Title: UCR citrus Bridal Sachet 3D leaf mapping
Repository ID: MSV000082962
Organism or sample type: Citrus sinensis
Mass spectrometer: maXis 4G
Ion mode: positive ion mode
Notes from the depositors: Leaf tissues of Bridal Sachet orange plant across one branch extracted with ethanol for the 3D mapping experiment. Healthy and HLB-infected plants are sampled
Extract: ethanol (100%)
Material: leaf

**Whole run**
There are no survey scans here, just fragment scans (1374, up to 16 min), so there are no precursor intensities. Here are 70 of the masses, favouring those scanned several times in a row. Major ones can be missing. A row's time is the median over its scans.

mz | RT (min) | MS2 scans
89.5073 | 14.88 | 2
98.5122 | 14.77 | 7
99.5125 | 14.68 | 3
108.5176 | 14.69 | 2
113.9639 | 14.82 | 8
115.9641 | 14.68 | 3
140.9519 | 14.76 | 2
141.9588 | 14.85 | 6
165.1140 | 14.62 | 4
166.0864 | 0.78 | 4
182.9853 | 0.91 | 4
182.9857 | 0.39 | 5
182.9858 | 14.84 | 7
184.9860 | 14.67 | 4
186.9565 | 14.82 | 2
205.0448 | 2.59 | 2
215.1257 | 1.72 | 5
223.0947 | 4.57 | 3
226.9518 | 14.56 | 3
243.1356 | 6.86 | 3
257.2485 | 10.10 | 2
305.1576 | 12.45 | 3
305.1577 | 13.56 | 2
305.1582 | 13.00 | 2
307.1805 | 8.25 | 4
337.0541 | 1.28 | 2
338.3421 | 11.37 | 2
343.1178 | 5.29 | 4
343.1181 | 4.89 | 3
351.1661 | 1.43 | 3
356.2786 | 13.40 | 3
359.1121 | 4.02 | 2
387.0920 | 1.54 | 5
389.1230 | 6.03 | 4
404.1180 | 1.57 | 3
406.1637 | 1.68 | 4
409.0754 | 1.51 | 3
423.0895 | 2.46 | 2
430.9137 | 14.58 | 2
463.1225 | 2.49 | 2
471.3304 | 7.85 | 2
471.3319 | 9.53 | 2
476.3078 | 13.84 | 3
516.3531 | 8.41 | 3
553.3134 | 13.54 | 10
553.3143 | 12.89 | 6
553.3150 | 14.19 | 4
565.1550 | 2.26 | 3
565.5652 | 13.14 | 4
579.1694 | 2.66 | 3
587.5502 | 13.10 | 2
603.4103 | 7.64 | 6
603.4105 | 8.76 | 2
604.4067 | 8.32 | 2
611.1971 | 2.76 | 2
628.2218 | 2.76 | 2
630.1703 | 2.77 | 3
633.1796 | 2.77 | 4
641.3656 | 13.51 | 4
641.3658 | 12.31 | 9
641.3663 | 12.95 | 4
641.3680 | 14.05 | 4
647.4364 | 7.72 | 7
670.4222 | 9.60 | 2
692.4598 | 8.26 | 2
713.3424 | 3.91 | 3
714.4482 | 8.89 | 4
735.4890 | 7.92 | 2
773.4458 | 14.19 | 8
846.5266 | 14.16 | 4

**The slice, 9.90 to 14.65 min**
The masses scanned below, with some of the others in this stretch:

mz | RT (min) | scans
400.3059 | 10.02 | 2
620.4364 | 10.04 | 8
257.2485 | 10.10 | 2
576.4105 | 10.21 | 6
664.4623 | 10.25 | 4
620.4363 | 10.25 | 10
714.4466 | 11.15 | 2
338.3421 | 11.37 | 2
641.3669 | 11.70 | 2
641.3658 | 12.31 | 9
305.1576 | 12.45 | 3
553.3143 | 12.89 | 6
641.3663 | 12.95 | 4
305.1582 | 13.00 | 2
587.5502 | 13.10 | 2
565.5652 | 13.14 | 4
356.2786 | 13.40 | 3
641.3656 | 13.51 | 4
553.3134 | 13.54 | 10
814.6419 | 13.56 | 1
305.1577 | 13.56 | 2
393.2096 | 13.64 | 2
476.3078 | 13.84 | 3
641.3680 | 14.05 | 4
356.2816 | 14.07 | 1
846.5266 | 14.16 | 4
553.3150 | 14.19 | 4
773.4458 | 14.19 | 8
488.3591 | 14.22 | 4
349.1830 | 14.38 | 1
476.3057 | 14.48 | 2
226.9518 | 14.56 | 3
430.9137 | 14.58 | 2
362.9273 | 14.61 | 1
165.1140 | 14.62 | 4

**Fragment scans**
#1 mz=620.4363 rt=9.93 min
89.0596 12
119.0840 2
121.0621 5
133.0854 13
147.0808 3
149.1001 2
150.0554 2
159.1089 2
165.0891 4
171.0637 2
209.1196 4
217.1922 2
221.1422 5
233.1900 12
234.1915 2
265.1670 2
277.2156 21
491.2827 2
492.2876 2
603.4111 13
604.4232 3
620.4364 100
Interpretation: Ion formula C32H62NO10+; adduct and structure open. (p = 0.99). Class: Benzene and substituted derivatives.
Peaks: 89.0596 = C4H9O2+ | 119.0840 = C9H11+ | 147.0808 = C10H11O+ | 150.0554 = C8H8NO2+ | 165.0891 = C10H13O2+ | 171.0637 = C8H11O4+ | 217.1922 = C16H25+ | 277.2156 = C18H29O2+ | 491.2827 = C24H43O10+ | 603.4111 = C32H59O10+ loss of NH3 | 620.4364 = precursor

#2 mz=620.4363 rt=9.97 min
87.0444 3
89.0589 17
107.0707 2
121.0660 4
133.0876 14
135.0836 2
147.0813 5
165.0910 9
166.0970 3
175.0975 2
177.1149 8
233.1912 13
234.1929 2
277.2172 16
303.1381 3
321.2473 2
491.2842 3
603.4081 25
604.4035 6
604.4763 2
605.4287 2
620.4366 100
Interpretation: Ion formula C32H62NO10+; adduct and structure open. (p = 0.98).
Peaks: 87.0444 = C4H7O2+ | 89.0589 = C4H9O2+ | 107.0707 = C4H11O3+ | 147.0813 = C10H11O+ | 165.0910 = C10H13O2+ | 175.0975 = C8H15O4+ | 277.2172 = C18H29O2+ | 303.1381 = C21H19O2+ | 491.2842 = C24H43O10+ | 603.4081 = C32H59O10+ loss of NH3 | 604.4035 = C31H58NO10+ loss of CH4 | 620.4366 = precursor

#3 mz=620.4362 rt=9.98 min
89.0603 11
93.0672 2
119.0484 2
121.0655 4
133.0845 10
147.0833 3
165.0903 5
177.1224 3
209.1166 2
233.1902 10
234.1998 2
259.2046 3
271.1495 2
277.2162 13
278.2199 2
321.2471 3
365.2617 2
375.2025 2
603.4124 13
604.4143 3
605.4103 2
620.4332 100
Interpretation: Ion formula C32H62NO10+; adduct and structure open. (p = 0.99). Class: Benzene and substituted derivatives.
Peaks: 89.0603 = C4H9O2+ | 119.0484 = C8H7O+ | 121.0655 = C8H9O+ | 165.0903 = C10H13O2+ | 209.1166 = C12H17O3+ | 259.2046 = C18H27O+ | 271.1495 = C21H19+ | 277.2162 = C18H29O2+ | 375.2025 = C18H31O8+ | 603.4124 = C32H59O10+ loss of NH3 | 620.4332 = precursor

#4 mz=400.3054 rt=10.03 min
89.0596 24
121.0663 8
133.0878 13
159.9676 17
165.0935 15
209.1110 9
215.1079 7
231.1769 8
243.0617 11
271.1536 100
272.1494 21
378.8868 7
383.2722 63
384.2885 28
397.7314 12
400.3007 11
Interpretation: Ion formula C22H42NO5+; adduct and structure open. (p = 0.95).
Peaks: 215.1079 = C14H15O2+ | 271.1536 = C14H23O5+ | 272.1494 = C13H22NO5+ | 400.3007 = precursor

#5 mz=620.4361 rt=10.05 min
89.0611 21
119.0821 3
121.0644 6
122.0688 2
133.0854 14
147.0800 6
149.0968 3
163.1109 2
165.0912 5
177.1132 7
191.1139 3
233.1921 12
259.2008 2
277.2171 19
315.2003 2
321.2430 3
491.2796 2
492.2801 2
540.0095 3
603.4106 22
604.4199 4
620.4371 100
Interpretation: Ion formula C32H62NO10+; adduct and structure open. (p = 0.97).
Peaks: 121.0644 = C8H9O+ | 147.0800 = C10H11O+ | 149.0968 = C10H13O+ | 163.1109 = C11H15O+ | 165.0912 = C10H13O2+ | 277.2171 = C18H29O2+ | 321.2430 = C20H33O3+ | 491.2796 = C24H43O10+ | 492.2801 = C23H42NO10+ | 603.4106 = C32H59O10+ loss of NH3 | 620.4371 = precursor

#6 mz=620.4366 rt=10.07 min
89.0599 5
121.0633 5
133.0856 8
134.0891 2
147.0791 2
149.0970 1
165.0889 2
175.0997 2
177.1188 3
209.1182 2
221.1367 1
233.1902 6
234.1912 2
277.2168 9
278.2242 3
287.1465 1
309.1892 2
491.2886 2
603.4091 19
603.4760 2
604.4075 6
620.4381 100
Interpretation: Ion formula C32H62NO10+; adduct and structure open. (p = 0.99). Class: Benzene and substituted derivatives.
Peaks: 89.0599 = C4H9O2+ | 121.0633 = C8H9O+ | 147.0791 = C10H11O+ | 149.0970 = C10H13O+ | 165.0889 = C10H13O2+ | 209.1182 = C12H17O3+ | 221.1367 = C10H21O5+ | 277.2168 = C18H29O2+ | 287.1465 = C14H23O6+ | 309.1892 = C14H29O7+ | 603.4091 = C32H59O10+ loss of NH3 | 604.4075 = C31H58NO10+ loss of CH4 | 620.4381 = precursor

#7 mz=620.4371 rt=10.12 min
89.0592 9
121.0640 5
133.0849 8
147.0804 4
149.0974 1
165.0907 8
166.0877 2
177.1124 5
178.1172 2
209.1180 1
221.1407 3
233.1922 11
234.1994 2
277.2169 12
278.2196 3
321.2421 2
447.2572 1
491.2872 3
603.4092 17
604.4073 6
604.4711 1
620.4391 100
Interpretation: Ion formula C32H62NO10+; adduct and structure open. (p = 0.99).
Peaks: 89.0592 = C4H9O2+ | 121.0640 = C8H9O+ | 147.0804 = C10H11O+ | 165.0907 = C10H13O2+ | 177.1124 = C8H17O4+ | 209.1180 = C12H17O3+ | 277.2169 = C18H29O2+ | 321.2421 = C20H33O3+ | 447.2572 = C22H39O9+ | 491.2872 = C24H43O10+ | 603.4092 = C32H59O10+ loss of NH3 | 604.4073 = C31H58NO10+ loss of CH4 | 620.4391 = precursor

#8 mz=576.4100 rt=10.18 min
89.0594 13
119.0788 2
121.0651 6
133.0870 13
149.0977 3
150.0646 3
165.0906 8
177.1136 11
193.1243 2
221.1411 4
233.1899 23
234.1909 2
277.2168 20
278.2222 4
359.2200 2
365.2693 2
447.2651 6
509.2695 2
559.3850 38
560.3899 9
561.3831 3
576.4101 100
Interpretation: Ion formula C30H58NO9+; adduct and structure open. (p = 0.99). Class: Benzene and substituted derivatives.
Peaks: 89.0594 = C4H9O2+ | 121.0651 = C8H9O+ | 165.0906 = C10H13O2+ | 277.2168 = C18H29O2+ | 559.3850 = C30H55O9+ loss of NH3 | 576.4101 = precursor

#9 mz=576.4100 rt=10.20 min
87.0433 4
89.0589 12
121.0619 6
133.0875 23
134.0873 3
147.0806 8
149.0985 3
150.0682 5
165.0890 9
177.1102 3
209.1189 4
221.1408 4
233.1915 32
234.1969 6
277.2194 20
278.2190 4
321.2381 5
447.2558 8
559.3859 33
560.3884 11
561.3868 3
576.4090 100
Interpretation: Ion formula C30H58NO9+; adduct and structure open. (p = 1.00). Class: Benzene and substituted derivatives.
Peaks: 87.0433 = C4H7O2+ | 89.0589 = C4H9O2+ | 147.0806 = C10H11O+ | 165.0890 = C10H13O2+ | 177.1102 = C8H17O4+ | 447.2558 = C22H39O9+ | 559.3859 = C30H55O9+ loss of NH3 | 576.4090 = precursor

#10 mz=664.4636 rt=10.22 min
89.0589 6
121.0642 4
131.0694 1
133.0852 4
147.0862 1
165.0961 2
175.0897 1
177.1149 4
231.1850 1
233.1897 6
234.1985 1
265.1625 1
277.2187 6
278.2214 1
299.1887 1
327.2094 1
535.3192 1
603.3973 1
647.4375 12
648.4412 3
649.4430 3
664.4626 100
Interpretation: Ion formula C34H66NO11+; adduct and structure open. (p = 0.99). Class: Benzene and substituted derivatives.
Peaks: 89.0589 = C4H9O2+ | 121.0642 = C8H9O+ | 131.0694 = C6H11O3+ | 265.1625 = C12H25O6+ | 327.2094 = C25H27+ | 647.4375 = C34H63O11+ loss of NH3 | 664.4626 = precursor

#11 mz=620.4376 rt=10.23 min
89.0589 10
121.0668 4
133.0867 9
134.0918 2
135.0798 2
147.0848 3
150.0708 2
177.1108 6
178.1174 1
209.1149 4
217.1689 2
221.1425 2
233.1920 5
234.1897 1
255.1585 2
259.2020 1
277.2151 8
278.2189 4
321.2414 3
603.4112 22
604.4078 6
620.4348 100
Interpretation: Ion formula C32H62NO10+; adduct and structure open. (p = 0.99). Class: Benzene and substituted derivatives.
Peaks: 89.0589 = C4H9O2+ | 135.0798 = C9H11O+ | 177.1108 = C8H17O4+ | 209.1149 = C12H17O3+ | 255.1585 = C14H23O4+ | 277.2151 = C18H29O2+ | 321.2414 = C20H33O3+ | 603.4112 = C32H59O10+ loss of NH3 | 604.4078 = C31H58NO10+ loss of CH4 | 620.4348 = precursor

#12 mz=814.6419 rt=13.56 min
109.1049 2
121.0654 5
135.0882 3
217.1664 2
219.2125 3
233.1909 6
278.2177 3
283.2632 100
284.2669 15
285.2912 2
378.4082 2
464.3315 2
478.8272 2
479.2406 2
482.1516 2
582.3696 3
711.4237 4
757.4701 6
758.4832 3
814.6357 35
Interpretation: Likely formula C46H84O10 ([M+NH4]+, ion C46H88NO10+). (p = 0.94).
Peaks: 121.0654 = C8H9O+ | 283.2632 = C18H35O2+ | 814.6357 = precursor
Chance of each structure for C46H84O10 [M+NH4]+: CCCCCCCCCCCCCCCC(=O)OCCOCCOCCOCCOCCOCCOCCOCCOc1ccc(CCCCCCCC)cc1 (45%) | none of these (55%)

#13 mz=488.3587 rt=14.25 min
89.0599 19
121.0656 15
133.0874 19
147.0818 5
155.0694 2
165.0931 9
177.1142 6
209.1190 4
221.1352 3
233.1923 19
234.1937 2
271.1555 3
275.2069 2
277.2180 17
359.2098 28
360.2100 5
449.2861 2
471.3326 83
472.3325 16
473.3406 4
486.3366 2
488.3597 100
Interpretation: Ion formula C26H50NO7+; adduct and structure open. (p = 0.99). Class: Benzene and substituted derivatives.
Peaks: 121.0656 = C8H9O+ | 471.3326 = C26H47O7+ loss of NH3 | 488.3597 = precursor

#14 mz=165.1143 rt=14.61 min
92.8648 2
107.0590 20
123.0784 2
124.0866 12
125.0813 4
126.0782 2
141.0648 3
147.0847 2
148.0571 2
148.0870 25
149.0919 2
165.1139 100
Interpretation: Ion formula C8H13N4+; adduct and structure open. (p = 1.00).
Peaks: 107.0590 = C6H7N2+ loss of C2H6N2 | 124.0866 = C6H10N3+ loss of C2H3N | 125.0813 = C5H9N4+ loss of C3H4 | 148.0870 = C8H10N3+ loss of NH3 | 165.1139 = precursor

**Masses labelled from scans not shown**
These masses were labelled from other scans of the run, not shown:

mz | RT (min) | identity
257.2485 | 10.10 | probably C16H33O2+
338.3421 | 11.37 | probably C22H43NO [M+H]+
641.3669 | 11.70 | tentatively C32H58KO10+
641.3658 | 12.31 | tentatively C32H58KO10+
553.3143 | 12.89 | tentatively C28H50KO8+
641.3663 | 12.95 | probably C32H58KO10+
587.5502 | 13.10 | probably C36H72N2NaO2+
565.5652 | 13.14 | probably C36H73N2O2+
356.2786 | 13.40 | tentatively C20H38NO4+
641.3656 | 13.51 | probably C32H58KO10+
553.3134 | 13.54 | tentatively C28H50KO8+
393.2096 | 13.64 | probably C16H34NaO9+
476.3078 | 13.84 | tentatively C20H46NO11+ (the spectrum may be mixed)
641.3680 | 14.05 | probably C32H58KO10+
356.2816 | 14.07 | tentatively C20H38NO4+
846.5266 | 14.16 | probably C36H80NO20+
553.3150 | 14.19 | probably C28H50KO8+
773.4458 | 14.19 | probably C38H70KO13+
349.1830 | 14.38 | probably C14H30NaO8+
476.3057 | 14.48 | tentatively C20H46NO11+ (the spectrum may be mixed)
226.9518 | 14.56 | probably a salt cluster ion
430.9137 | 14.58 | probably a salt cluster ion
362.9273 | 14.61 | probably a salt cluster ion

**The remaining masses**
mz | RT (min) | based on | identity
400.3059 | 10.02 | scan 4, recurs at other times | C22H42NO5+ (perhaps background, or a peak's tail)
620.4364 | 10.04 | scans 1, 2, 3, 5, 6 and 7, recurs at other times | C32H62NO10+ (perhaps background, or a peak's tail)
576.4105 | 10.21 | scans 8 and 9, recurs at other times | C30H58NO9+ (perhaps background, or a peak's tail)
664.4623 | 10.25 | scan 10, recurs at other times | C34H66NO11+ (perhaps background, or a peak's tail)
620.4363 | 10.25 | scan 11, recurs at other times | C32H62NO10+ (perhaps background, or a peak's tail)
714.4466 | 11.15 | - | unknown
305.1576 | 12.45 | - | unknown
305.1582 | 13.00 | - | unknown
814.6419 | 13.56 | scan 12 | probably C46H84O10 [M+NH4]+
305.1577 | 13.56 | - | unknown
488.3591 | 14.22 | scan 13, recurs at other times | C26H50NO7+ (perhaps background, or a peak's tail)
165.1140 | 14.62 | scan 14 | C8H13N4+